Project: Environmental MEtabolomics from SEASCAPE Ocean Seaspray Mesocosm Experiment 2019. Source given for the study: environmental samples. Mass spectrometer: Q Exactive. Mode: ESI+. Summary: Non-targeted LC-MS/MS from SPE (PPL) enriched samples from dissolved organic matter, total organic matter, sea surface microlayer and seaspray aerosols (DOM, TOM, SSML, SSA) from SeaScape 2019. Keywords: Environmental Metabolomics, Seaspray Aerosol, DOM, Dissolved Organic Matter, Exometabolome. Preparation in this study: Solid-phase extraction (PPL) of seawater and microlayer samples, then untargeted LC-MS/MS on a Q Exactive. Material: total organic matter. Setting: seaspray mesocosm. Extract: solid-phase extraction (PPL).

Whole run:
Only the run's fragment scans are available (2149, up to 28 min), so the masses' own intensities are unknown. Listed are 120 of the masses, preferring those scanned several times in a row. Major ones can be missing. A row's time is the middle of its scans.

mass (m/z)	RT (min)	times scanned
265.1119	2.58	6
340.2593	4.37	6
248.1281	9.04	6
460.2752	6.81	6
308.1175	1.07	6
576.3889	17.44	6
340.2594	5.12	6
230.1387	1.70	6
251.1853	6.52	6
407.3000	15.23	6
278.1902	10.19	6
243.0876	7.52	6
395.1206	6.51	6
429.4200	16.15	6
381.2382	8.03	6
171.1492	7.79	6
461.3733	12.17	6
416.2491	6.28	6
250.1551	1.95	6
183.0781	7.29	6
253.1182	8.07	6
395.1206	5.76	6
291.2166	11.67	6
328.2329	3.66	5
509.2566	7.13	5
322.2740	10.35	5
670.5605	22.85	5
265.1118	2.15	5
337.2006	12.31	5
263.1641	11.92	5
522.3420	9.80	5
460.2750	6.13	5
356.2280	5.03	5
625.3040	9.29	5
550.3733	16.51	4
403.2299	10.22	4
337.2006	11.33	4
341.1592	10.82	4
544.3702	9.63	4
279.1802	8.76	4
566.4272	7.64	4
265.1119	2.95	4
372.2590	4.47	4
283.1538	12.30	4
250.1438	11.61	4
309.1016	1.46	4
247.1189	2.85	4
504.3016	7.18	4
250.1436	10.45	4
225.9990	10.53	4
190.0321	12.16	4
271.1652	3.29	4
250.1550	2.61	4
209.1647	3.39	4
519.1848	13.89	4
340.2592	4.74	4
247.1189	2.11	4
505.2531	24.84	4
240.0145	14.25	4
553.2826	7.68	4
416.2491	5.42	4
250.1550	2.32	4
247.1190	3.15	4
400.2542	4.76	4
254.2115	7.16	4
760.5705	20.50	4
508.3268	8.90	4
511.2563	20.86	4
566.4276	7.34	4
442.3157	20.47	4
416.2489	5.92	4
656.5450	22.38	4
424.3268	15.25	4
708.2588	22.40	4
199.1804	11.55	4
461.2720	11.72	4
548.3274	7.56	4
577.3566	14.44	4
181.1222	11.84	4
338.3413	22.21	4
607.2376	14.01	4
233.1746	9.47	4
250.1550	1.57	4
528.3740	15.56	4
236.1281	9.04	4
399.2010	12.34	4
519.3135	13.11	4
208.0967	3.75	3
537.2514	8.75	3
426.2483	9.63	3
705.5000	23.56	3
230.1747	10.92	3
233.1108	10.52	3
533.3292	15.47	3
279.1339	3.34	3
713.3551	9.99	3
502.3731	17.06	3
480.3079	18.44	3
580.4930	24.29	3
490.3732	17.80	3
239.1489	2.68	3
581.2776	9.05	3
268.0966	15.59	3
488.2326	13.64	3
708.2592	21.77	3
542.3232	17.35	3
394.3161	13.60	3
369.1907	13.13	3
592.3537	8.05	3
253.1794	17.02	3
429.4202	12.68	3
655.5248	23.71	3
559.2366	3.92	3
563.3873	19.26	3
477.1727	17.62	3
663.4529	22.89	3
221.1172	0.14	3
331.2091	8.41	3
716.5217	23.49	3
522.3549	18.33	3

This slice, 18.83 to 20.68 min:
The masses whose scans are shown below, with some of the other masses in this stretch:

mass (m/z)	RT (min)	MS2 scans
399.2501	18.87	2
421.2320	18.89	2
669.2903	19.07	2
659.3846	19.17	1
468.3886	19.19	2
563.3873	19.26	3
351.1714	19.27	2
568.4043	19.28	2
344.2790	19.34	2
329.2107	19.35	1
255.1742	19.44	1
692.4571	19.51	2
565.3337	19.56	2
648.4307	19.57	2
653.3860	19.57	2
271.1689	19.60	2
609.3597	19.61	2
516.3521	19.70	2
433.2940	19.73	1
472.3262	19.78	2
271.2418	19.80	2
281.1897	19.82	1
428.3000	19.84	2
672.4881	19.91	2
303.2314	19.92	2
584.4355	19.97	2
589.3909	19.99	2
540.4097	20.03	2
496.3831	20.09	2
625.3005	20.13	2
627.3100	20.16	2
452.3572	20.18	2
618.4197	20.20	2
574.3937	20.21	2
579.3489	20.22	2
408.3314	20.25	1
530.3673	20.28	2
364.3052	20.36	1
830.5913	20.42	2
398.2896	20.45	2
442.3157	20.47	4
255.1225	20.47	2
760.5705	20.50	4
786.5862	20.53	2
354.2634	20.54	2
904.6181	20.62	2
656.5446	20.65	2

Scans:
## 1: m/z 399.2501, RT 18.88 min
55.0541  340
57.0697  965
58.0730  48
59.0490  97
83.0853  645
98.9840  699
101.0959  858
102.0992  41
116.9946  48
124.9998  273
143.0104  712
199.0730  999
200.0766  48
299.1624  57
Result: C18H39O7P, seen as [M+H]+. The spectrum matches Tri(butoxyethyl)phosphate, CCCCOCCOP(=O)(OCCOCCCC)OCCOCCCC (MSI level 2). No standard was run, so an isomer is possible.
Peak assignments: m/z 55.0541 C4H7+ | m/z 57.0697 C4H9+ | m/z 59.0490 C3H7O+ | m/z 83.0853 C6H11+ | m/z 98.9840 H4O4P+ | m/z 101.0959 C6H13O+ | m/z 124.9998 C2H6O4P+ | m/z 143.0104 C2H8O5P+ | m/z 199.0730 C6H16O5P+ | m/z 299.1624 C12H28O6P+ (loss of C6H12O)

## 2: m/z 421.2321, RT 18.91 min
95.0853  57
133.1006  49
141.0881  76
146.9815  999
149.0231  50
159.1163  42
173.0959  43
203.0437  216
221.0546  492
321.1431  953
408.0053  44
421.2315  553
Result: Appears at about the same time as scan 1, and together they fit one molecule, C18H39O7P, as [M+H]+ there and [M+Na]+ here. That would make the ion C18H39NaO7P+.
Peak assignments: m/z 95.0853 C7H11+ | m/z 133.1006 C10H13+ | m/z 141.0881 C6H14NaO2+ | m/z 146.9815 C2H5NaO4P+ | m/z 159.1163 C12H15+ | m/z 173.0959 C12H13O+ | m/z 203.0437 C6H13NaO4P+ | m/z 221.0546 C6H15NaO5P+ | m/z 321.1431 C12H27NaO6P+ (loss of C6H12O) | m/z 421.2315 C18H39NaO7P+ precursor
Ranked candidates for C18H39O7P [M+Na]+: Tri(butoxyethyl)phosphate, CCCCOCCOP(=O)(OCCOCCCC)OCCOCCCC, p=0.17 | none of these, p=0.83

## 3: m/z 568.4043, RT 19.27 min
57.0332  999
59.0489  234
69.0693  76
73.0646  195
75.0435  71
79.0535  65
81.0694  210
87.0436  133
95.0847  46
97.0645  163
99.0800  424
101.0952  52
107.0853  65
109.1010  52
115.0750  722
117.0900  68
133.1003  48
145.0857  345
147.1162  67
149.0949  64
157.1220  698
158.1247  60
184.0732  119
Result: Likely formula C28H54O10 ([M+NH4]+, ion C28H58NO10+). (p = 0.96).
Peak assignments: m/z 57.0332 C3H5O+ | m/z 59.0489 C3H7O+ | m/z 69.0693 C5H9+ | m/z 73.0646 C4H9O+ | m/z 75.0435 C3H7O2+ | m/z 79.0535 C6H7+ | m/z 81.0694 C6H9+ | m/z 87.0436 C4H7O2+ | m/z 95.0847 C7H11+ | m/z 97.0645 C6H9O+ | m/z 99.0800 C6H11O+ | m/z 101.0952 C6H13O+ | m/z 107.0853 C8H11+ | m/z 109.1010 C8H13+ | m/z 115.0750 C6H11O2+ | m/z 117.0900 C6H13O2+ | m/z 133.1003 C10H13+ | m/z 145.0857 C7H13O3+ | m/z 147.1162 C11H15+ | m/z 149.0949 C10H13O+ | m/z 157.1220 C9H17O2+

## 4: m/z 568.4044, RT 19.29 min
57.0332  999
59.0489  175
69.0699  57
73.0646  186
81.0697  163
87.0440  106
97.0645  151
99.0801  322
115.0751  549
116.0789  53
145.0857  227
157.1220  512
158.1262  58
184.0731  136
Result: Likely formula C28H54O10 ([M+NH4]+, ion C28H58NO10+). (p = 0.96).
Peak assignments: m/z 57.0332 C3H5O+ | m/z 59.0489 C3H7O+ | m/z 69.0699 C5H9+ | m/z 73.0646 C4H9O+ | m/z 81.0697 C6H9+ | m/z 87.0440 C4H7O2+ | m/z 97.0645 C6H9O+ | m/z 99.0801 C6H11O+ | m/z 115.0751 C6H11O2+ | m/z 145.0857 C7H13O3+ | m/z 157.1220 C9H17O2+

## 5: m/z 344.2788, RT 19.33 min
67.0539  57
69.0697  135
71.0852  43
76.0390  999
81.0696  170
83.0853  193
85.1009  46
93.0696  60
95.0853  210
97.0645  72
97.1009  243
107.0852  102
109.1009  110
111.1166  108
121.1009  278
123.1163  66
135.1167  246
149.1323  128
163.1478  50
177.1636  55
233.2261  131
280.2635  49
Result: Ion formula C19H38NO4+; adduct and structure open. (p = 1.00). Likely class: Carboxylic acids and derivatives.
Peak assignments: m/z 67.0539 C5H7+ | m/z 69.0697 C5H9+ | m/z 71.0852 C5H11+ | m/z 76.0390 C2H6NO2+ | m/z 81.0696 C6H9+ | m/z 83.0853 C6H11+ | m/z 85.1009 C6H13+ | m/z 93.0696 C7H9+ | m/z 95.0853 C7H11+ | m/z 97.0645 C6H9O+ | m/z 97.1009 C7H13+ | m/z 107.0852 C8H11+ | m/z 109.1009 C8H13+ | m/z 111.1166 C8H15+ | m/z 121.1009 C9H13+ | m/z 123.1163 C9H15+ | m/z 135.1167 C10H15+ | m/z 149.1323 C11H17+ | m/z 163.1478 C12H19+ | m/z 177.1636 C13H21+ | m/z 233.2261 C17H29+ | m/z 280.2635 C18H34NO+ (loss of CH2O2 + H2O)

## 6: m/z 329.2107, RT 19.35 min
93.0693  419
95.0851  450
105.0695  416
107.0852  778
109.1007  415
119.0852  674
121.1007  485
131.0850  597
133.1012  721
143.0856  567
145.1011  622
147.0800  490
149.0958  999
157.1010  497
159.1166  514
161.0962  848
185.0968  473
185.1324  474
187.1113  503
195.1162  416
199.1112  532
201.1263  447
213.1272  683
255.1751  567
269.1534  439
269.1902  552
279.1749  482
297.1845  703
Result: Ion formula C21H29O3+; adduct and structure open. (p = 1.00).
Peak assignments: m/z 93.0693 C7H9+ | m/z 95.0851 C7H11+ | m/z 105.0695 C8H9+ | m/z 107.0852 C8H11+ | m/z 109.1007 C8H13+ | m/z 119.0852 C9H11+ | m/z 121.1007 C9H13+ | m/z 131.0850 C10H11+ (loss of C11H18O3) | m/z 133.1012 C10H13+ (loss of C11H16O3) | m/z 143.0856 C11H11+ (loss of C10H18O3) | m/z 145.1011 C11H13+ (loss of C10H16O3) | m/z 147.0800 C10H11O+ (loss of C11H18O2) | m/z 149.0958 C10H13O+ (loss of C11H16O2) | m/z 157.1010 C12H13+ (loss of C9H16O3) | m/z 159.1166 C12H15+ (loss of C9H14O3) | m/z 161.0962 C11H13O+ (loss of C10H16O2) | m/z 185.0968 C13H13O+ (loss of C8H16O2) | m/z 185.1324 C14H17+ (loss of C7H12O3) | m/z 187.1113 C13H15O+ (loss of C8H14O2) | m/z 195.1162 C15H15+ (loss of C6H14O3) | m/z 199.1112 C14H15O+ (loss of C7H14O2) | m/z 201.1263 C14H17O+ (loss of C7H12O2) | m/z 213.1272 C15H17O+ (loss of C6H12O2) | m/z 269.1534 C18H21O2+ (loss of C3H8O) | m/z 269.1902 C19H25O+ (loss of C2H4O2) | m/z 279.1749 C20H23O+ | m/z 297.1845 C20H25O2+ (loss of CH4O)

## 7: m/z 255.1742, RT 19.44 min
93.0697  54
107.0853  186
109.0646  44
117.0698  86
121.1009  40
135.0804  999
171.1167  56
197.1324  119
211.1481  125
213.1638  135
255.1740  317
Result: Ion formula C18H23O+; adduct and structure open. (p = 0.99).
Peak assignments: m/z 93.0697 C7H9+ (loss of C11H14O) | m/z 107.0853 C8H11+ (loss of C10H12O) | m/z 109.0646 C7H9O+ (loss of C11H14) | m/z 117.0698 C9H9+ (loss of C9H14O) | m/z 121.1009 C9H13+ (loss of C9H10O) | m/z 135.0804 C9H11O+ (loss of C9H12) | m/z 171.1167 C13H15+ (loss of C5H8O) | m/z 197.1324 C15H17+ (loss of C3H6O) | m/z 211.1481 C16H19+ (loss of C2H4O) | m/z 213.1638 C16H21+ (loss of C2H2O) | m/z 255.1740 C18H23O+ precursor

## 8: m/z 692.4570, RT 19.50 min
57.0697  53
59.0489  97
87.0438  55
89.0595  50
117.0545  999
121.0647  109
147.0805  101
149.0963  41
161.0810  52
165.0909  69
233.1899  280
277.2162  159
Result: Likely formula C35H62O12 ([M+NH4]+, ion C35H66NO12+). (p = 1.00). Likely class: Benzene and substituted derivatives.
Peak assignments: m/z 57.0697 C4H9+ | m/z 59.0489 C3H7O+ | m/z 87.0438 C4H7O2+ | m/z 89.0595 C4H9O2+ | m/z 117.0545 C5H9O3+ | m/z 121.0647 C8H9O+ | m/z 147.0805 C10H11O+ | m/z 149.0963 C10H13O+ | m/z 161.0810 C7H13O4+ | m/z 165.0909 C10H13O2+ | m/z 233.1899 C16H25O+ | m/z 277.2162 C18H29O2+
Ranked candidates for C35H62O12 [M+NH4]+: COC(=O)COCCOCCOCCOCCOCCOCCOCCOCCOCCOc1ccc(C(C)(C)CC(C)(C)C)cc1 (in silico), p=0.20 | CCCCCCCCc1ccc(OCCOCCOCCOCCOCCOCCOCCOCCOCCOCC(=O)OC)cc1, p=0.06 | none of these, p=0.74

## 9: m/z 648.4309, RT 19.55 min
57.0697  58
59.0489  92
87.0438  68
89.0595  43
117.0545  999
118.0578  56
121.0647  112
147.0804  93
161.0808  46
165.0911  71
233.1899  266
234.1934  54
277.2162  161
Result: Likely formula C33H58O11 ([M+NH4]+, ion C33H62NO11+). (p = 1.00). Likely class: Benzene and substituted derivatives.
Peak assignments: m/z 57.0697 C4H9+ | m/z 59.0489 C3H7O+ | m/z 87.0438 C4H7O2+ | m/z 89.0595 C4H9O2+ | m/z 117.0545 C5H9O3+ | m/z 121.0647 C8H9O+ | m/z 147.0804 C10H11O+ | m/z 161.0808 C7H13O4+ | m/z 165.0911 C10H13O2+ | m/z 233.1899 C16H25O+ | m/z 277.2162 C18H29O2+
Ranked candidates for C33H58O11 [M+NH4]+: COC(=O)COCCOCCOCCOCCOCCOCCOCCOCCOc1ccc(C(C)(C)CC(C)(C)C)cc1 (in silico), p=0.19 | CCCCCCCCc1ccc(OCCOCCOCCOCCOCCOCCOCCOCCOCC(=O)OC)cc1, p=0.04 | none of these, p=0.77

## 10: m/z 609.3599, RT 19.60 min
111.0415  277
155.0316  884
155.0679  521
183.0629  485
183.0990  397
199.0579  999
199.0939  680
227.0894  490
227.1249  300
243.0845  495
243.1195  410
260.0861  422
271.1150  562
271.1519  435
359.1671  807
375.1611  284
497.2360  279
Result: Likely formula C31H54O10 ([M+Na]+, ion C31H54NaO10+). (p = 0.96).
Peak assignments: m/z 111.0415 C4H8NaO2+ | m/z 155.0316 C5H8NaO4+ | m/z 155.0679 C6H12NaO3+ | m/z 183.0629 C7H12NaO4+ | m/z 183.0990 C8H16NaO3+ | m/z 199.0579 C7H12NaO5+ | m/z 199.0939 C8H16NaO4+ | m/z 227.0894 C9H16NaO5+ | m/z 227.1249 C10H20NaO4+ | m/z 243.0845 C9H16NaO6+ | m/z 243.1195 C10H20NaO5+ | m/z 271.1150 C11H20NaO6+ | m/z 271.1519 C12H24NaO5+ | m/z 359.1671 C15H28NaO8+ | m/z 375.1611 C15H28NaO9+ | m/z 497.2360 C23H38NaO10+ (loss of C8H16)
Ranked candidates for C31H54O10 [M+Na]+: CCCCCCCCc1ccc(OCCOCCOCCOCCOCCOCCOCCOCC(=O)OC)cc1, p=0.16 | COC(=O)COCCOCCOCCOCCOCCOCCOCCOc1ccc(C(C)(C)CC(C)(C)C)cc1 (in silico), p=0.07 | none of these, p=0.77

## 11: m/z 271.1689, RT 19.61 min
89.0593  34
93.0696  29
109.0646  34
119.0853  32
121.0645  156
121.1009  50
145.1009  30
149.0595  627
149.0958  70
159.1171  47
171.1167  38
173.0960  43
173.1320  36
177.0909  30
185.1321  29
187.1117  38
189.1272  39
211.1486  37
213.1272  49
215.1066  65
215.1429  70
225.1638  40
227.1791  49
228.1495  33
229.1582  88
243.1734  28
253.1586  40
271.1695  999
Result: Ion formula C18H23O2+; adduct and structure open. (p = 1.00).
Peak assignments: m/z 93.0696 C7H9+ (loss of C11H14O2) | m/z 109.0646 C7H9O+ (loss of C11H14O) | m/z 119.0853 C9H11+ (loss of C9H12O2) | m/z 121.0645 C8H9O+ (loss of C10H14O) | m/z 121.1009 C9H13+ (loss of C9H10O2) | m/z 145.1009 C11H13+ (loss of C7H10O2) | m/z 149.0595 C9H9O2+ (loss of C9H14) | m/z 149.0958 C10H13O+ (loss of C8H10O) | m/z 159.1171 C12H15+ (loss of C6H8O2) | m/z 171.1167 C13H15+ (loss of C5H8O2) | m/z 173.0960 C12H13O+ (loss of C6H10O) | m/z 173.1320 C13H17+ (loss of C5H6O2) | m/z 177.0909 C11H13O2+ (loss of C7H10) | m/z 185.1321 C14H17+ (loss of C4H6O2) | m/z 187.1117 C13H15O+ (loss of C5H8O) | m/z 189.1272 C13H17O+ (loss of C5H6O) | m/z 211.1486 C16H19+ (loss of C2H4O2) | m/z 213.1272 C15H17O+ (loss of C3H6O) | m/z 215.1066 C14H15O2+ (loss of C4H8) | m/z 215.1429 C15H19O+ (loss of C3H4O) | m/z 225.1638 C17H21+ (loss of CH2O2) | m/z 227.1791 C17H23+ (loss of CO2) | m/z 229.1582 C16H21O+ (loss of C2H2O) | m/z 243.1734 C17H23O+ (loss of CO) | m/z 253.1586 C18H21O+ (loss of H2O) | m/z 271.1695 C18H23O2+ precursor

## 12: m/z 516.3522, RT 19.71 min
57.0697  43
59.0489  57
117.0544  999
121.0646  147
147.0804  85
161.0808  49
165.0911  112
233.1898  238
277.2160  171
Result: Likely formula C27H46O8 ([M+NH4]+, ion C27H50NO8+). (p = 0.99).
Peak assignments: m/z 57.0697 C4H9+ | m/z 59.0489 C3H7O+ | m/z 117.0544 C5H9O3+ | m/z 121.0646 C8H9O+ | m/z 147.0804 C10H11O+ | m/z 161.0808 C7H13O4+ | m/z 165.0911 C10H13O2+ | m/z 233.1898 C16H25O+ | m/z 277.2160 C18H29O2+
Ranked candidates for C27H46O8 [M+NH4]+: COC(=O)COCCOCCOCCOCCOCCOc1ccc(C(C)(C)CC(C)(C)C)cc1 (in silico), p=0.23 | none of these, p=0.77

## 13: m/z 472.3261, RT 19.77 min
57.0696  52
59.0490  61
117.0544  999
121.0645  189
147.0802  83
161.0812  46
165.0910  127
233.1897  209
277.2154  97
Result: Likely formula C25H42O7 ([M+NH4]+, ion C25H46NO7+). (p = 0.97).
Peak assignments: m/z 57.0696 C4H9+ | m/z 59.0490 C3H7O+ | m/z 117.0544 C5H9O3+ | m/z 121.0645 C8H9O+ | m/z 147.0802 C10H11O+ | m/z 161.0812 C7H13O4+ | m/z 165.0910 C10H13O2+ | m/z 233.1897 C16H25O+ | m/z 277.2154 C18H29O2+ (loss of C7H17NO5)
Ranked candidates for C25H42O7 [M+NH4]+: COC(=O)COCCOCCOCCOCCOc1ccc(C(C)(C)CC(C)(C)C)cc1 (in silico), p=0.21 | CCCCCCCCc1ccc(OCCOCCOCCOCCOCC(=O)OC)cc1, p=0.04 | none of these, p=0.75

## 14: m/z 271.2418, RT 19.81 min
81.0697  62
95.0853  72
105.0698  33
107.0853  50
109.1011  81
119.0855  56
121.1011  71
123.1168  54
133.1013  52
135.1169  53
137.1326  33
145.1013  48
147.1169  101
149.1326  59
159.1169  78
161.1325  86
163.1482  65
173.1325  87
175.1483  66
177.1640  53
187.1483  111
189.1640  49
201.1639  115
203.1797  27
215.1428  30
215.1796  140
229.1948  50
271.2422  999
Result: Ion formula C20H31+; adduct and structure open. (p = 1.00).
Peak assignments: m/z 81.0697 C6H9+ (loss of C14H22) | m/z 95.0853 C7H11+ (loss of C13H20) | m/z 105.0698 C8H9+ (loss of C12H22) | m/z 107.0853 C8H11+ (loss of C12H20) | m/z 109.1011 C8H13+ (loss of C12H18) | m/z 119.0855 C9H11+ (loss of C11H20) | m/z 121.1011 C9H13+ (loss of C11H18) | m/z 123.1168 C9H15+ (loss of C11H16) | m/z 133.1013 C10H13+ (loss of C10H18) | m/z 135.1169 C10H15+ (loss of C10H16) | m/z 137.1326 C10H17+ (loss of C10H14) | m/z 145.1013 C11H13+ (loss of C9H18) | m/z 147.1169 C11H15+ (loss of C9H16) | m/z 149.1326 C11H17+ (loss of C9H14) | m/z 159.1169 C12H15+ (loss of C8H16) | m/z 161.1325 C12H17+ (loss of C8H14) | m/z 163.1482 C12H19+ (loss of C8H12) | m/z 173.1325 C13H17+ (loss of C7H14) | m/z 175.1483 C13H19+ (loss of C7H12) | m/z 177.1640 C13H21+ (loss of C7H10) | m/z 187.1483 C14H19+ (loss of C6H12) | m/z 189.1640 C14H21+ (loss of C6H10) | m/z 201.1639 C15H21+ (loss of C5H10) | m/z 203.1797 C15H23+ (loss of C5H8) | m/z 215.1796 C16H23+ (loss of C4H8) | m/z 229.1948 C17H25+ (loss of C3H6) | m/z 271.2422 C20H31+ precursor

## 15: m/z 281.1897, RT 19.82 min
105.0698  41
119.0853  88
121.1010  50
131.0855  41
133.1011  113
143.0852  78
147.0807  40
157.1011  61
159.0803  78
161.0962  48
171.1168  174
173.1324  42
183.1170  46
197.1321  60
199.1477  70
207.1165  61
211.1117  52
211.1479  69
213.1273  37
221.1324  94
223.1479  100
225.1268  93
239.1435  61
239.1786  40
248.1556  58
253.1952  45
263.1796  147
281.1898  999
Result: Ion formula C20H25O+; adduct and structure open. (p = 1.00).
Peak assignments: m/z 105.0698 C8H9+ (loss of C12H16O) | m/z 119.0853 C9H11+ (loss of C11H14O) | m/z 121.1010 C9H13+ (loss of C11H12O) | m/z 131.0855 C10H11+ (loss of C10H14O) | m/z 133.1011 C10H13+ (loss of C10H12O) | m/z 143.0852 C11H11+ (loss of C9H14O) | m/z 147.0807 C10H11O+ (loss of C10H14) | m/z 157.1011 C12H13+ (loss of C8H12O) | m/z 159.0803 C11H11O+ (loss of C9H14) | m/z 161.0962 C11H13O+ (loss of C9H12) | m/z 171.1168 C13H15+ (loss of C7H10O) | m/z 173.1324 C13H17+ (loss of C7H8O) | m/z 183.1170 C14H15+ (loss of C6H10O) | m/z 197.1321 C15H17+ (loss of C5H8O) | m/z 199.1477 C15H19+ (loss of C5H6O) | m/z 207.1165 C16H15+ (loss of C4H10O) | m/z 211.1117 C15H15O+ (loss of C5H10) | m/z 211.1479 C16H19+ (loss of C4H6O) | m/z 213.1273 C15H17O+ (loss of C5H8) | m/z 221.1324 C17H17+ (loss of C3H8O) | m/z 223.1479 C17H19+ (loss of C3H6O) | m/z 225.1268 C16H17O+ (loss of C4H8) | m/z 239.1435 C17H19O+ (loss of C3H6) | m/z 239.1786 C18H23+ (loss of C2H2O) | m/z 248.1556 C19H20+• | m/z 253.1952 C19H25+ (loss of CO) | m/z 263.1796 C20H23+ (loss of H2O) | m/z 281.1898 C20H25O+ precursor

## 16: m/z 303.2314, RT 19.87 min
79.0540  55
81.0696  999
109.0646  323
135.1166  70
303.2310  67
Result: Ion formula C20H31O2+; adduct and structure open. (p = 0.99).
Peak assignments: m/z 79.0540 C6H7+ | m/z 81.0696 C6H9+ | m/z 109.0646 C7H9O+ (loss of C13H22O) | m/z 135.1166 C10H15+ (loss of C10H16O2) | m/z 303.2310 C20H31O2+ precursor

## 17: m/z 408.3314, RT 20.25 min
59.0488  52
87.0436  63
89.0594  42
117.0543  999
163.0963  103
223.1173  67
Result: Likely formula C21H42O6 ([M+NH4]+, ion C21H46NO6+). (p = 0.99). Likely class: Carboxylic acids and derivatives.
Peak assignments: m/z 59.0488 C3H7O+ | m/z 87.0436 C4H7O2+ | m/z 117.0543 C5H9O3+ | m/z 163.0963 C7H15O4+ | m/z 223.1173 C9H19O6+ (loss of C12H27N)
Ranked candidates for C21H42O6 [M+NH4]+: methyl 2-[2-[2-(2-dodecoxyethoxy)ethoxy]ethoxy]acetate, CCCCCCCCCCCCOCCOCCOCCOCC(=O)OC, p=0.59 | none of these, p=0.41

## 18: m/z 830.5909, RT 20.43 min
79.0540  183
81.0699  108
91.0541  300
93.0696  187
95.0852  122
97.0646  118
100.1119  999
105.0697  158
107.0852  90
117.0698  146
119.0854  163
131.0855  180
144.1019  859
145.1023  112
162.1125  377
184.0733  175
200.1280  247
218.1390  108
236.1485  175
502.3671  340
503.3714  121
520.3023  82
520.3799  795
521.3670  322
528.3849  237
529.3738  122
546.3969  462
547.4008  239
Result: Level 3: DGTS 42:11 | C52H79NO7 | [M+H]+.
Peak assignments: m/z 79.0540 C6H7+ | m/z 81.0699 C6H9+ | m/z 91.0541 C7H7+ | m/z 93.0696 C7H9+ | m/z 95.0852 C7H11+ | m/z 97.0646 C6H9O+ | m/z 100.1119 C6H14N+ | m/z 105.0697 C8H9+ | m/z 107.0852 C8H11+ | m/z 117.0698 C9H9+ | m/z 119.0854 C9H11+ | m/z 131.0855 C10H11+ | m/z 144.1019 C7H14NO2+ | m/z 162.1125 C7H16NO3+ | m/z 200.1280 C10H18NO3+ | m/z 218.1390 C10H20NO4+ | m/z 236.1485 C10H22NO5+ | m/z 502.3671 C34H48NO2+ | m/z 528.3849 C36H50NO2+ | m/z 529.3738 C32H51NO5+• | m/z 547.4008 C36H53NO3+•

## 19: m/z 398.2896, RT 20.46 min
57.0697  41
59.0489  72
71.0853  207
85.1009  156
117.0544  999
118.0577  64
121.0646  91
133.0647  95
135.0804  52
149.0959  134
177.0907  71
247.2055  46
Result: Likely formula C22H36O5 ([M+NH4]+, ion C22H40NO5+). (p = 0.96).
Peak assignments: m/z 57.0697 C4H9+ | m/z 59.0489 C3H7O+ | m/z 71.0853 C5H11+ | m/z 85.1009 C6H13+ | m/z 117.0544 C5H9O3+ | m/z 121.0646 C8H9O+ | m/z 133.0647 C9H9O+ | m/z 135.0804 C9H11O+ | m/z 149.0959 C10H13O+ | m/z 177.0907 C11H13O2+ | m/z 247.2055 C17H27O+ (loss of C5H13NO4)

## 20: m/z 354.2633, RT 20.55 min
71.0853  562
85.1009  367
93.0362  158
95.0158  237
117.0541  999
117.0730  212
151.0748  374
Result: Ion formula C20H36NO4+; adduct and structure open. (p = 0.99).
Peak assignments: m/z 71.0853 C5H11+ | m/z 85.1009 C6H13+ | m/z 117.0541 C5H9O3+ | m/z 151.0748 C9H11O2+

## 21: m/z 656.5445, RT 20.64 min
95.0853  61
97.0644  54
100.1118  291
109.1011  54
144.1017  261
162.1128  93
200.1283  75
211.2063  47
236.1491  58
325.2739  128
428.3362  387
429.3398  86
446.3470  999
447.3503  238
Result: Lipid: DGTS 28:0 (C38H73NO7, [M+H]+).
Peak assignments: m/z 95.0853 C7H11+ | m/z 97.0644 C6H9O+ | m/z 100.1118 C6H14N+ | m/z 109.1011 C8H13+ | m/z 144.1017 C7H14NO2+ | m/z 162.1128 C7H16NO3+ | m/z 200.1283 C10H18NO3+ | m/z 211.2063 C14H27O+ | m/z 236.1491 C10H22NO5+ | m/z 325.2739 C20H37O3+ | m/z 428.3362 C24H46NO5+ | m/z 446.3470 C24H48NO6+

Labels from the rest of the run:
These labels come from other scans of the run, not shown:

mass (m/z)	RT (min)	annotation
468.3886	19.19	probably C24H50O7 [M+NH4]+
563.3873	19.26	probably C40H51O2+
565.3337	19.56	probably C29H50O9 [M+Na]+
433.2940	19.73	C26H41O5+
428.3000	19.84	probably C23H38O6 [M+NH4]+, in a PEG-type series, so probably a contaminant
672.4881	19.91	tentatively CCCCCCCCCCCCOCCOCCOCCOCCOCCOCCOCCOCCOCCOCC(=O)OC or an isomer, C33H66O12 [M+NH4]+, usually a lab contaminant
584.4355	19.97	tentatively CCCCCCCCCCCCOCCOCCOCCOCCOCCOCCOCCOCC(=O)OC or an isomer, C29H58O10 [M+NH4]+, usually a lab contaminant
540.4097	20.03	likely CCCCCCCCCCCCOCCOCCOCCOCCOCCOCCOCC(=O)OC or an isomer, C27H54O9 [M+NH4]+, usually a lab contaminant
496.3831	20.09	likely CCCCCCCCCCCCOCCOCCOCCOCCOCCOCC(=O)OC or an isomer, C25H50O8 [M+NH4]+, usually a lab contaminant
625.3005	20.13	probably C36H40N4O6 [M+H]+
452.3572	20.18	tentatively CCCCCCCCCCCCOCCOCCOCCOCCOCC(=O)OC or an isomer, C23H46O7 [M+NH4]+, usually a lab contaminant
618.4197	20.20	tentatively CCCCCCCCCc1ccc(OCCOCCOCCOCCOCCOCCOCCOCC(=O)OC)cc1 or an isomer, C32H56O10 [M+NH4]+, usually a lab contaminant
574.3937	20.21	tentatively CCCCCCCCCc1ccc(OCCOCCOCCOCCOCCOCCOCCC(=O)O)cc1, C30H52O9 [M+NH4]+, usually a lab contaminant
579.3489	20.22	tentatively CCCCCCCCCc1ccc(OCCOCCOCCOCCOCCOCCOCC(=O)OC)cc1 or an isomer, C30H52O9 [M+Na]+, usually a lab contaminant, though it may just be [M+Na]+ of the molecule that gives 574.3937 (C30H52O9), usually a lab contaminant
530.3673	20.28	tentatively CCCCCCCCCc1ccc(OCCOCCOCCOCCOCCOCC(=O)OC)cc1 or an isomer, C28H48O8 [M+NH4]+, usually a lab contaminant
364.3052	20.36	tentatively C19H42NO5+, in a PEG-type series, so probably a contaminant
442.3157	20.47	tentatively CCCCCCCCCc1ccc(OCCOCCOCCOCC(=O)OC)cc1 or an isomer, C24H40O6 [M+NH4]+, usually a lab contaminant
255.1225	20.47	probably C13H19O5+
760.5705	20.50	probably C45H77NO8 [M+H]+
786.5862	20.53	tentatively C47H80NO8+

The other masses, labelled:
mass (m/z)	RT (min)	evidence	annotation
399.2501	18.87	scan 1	putatively Tri(butoxyethyl)phosphate, C18H39O7P [M+H]+, usually a lab contaminant
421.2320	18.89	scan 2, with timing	probably [M+Na]+ of the molecule that gives 399.2501 (putatively Tri(butoxyethyl)phosphate), usually a lab contaminant
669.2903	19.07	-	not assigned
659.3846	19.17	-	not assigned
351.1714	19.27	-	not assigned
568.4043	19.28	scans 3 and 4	probably C28H54O10 [M+NH4]+
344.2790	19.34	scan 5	C19H38NO4+
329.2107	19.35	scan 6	C21H29O3+
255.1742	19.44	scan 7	C18H23O+
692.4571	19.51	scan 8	probably C35H62O12 [M+NH4]+, in a PEG-type series, so probably a contaminant
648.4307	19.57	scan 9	probably C33H58O11 [M+NH4]+, in a PEG-type series, so probably a contaminant
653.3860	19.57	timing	probably [M+Na]+ of the molecule that gives 648.4307 (C33H58O11), in a PEG-type series, so probably a contaminant
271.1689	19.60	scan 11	C18H23O2+
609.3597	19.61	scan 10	probably C31H54O10 [M+Na]+
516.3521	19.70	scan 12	probably C27H46O8 [M+NH4]+, in a PEG-type series, so probably a contaminant
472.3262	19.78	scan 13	probably C25H42O7 [M+NH4]+, in a PEG-type series, so probably a contaminant
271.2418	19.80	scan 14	C20H31+
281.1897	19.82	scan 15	C20H25O+
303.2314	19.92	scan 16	C20H31O2+
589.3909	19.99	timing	probably [M+Na]+ of the molecule that gives 584.4355 (tentatively CCCCCCCCCCCCOCCOCCOCCOCCOCCOCCOCCOCC(=O)OC or an isomer), usually a lab contaminant
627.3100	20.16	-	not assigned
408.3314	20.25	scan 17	probably C21H42O6 [M+NH4]+, in a PEG-type series, so probably a contaminant
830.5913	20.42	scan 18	DGTS 42:11, C52H79NO7 [M+H]+
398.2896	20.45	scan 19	probably C22H36O5 [M+NH4]+, in a PEG-type series, so probably a contaminant
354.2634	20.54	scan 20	C20H36NO4+, in a PEG-type series, so probably a contaminant
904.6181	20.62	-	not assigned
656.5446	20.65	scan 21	DGTS 28:0, C38H73NO7 [M+H]+

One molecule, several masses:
- At 18.87 min, 2 masses probably come from one molecule, putatively Tri(butoxyethyl)phosphate (C18H39O7P), usually a lab contaminant: 399.2501 [M+H]+ and 421.2320 [M+Na]+.
- At 19.57 min, 2 masses probably come from one molecule, C33H58O11, in a PEG-type series, so probably a contaminant: 648.4307 [M+NH4]+ and 653.3860 [M+Na]+.
- At 19.97 min, 2 masses probably come from one molecule, tentatively CCCCCCCCCCCCOCCOCCOCCOCCOCCOCCOCCOCC(=O)OC or an isomer (C29H58O10), usually a lab contaminant: 584.4355 [M+NH4]+ and 589.3909 [M+Na]+.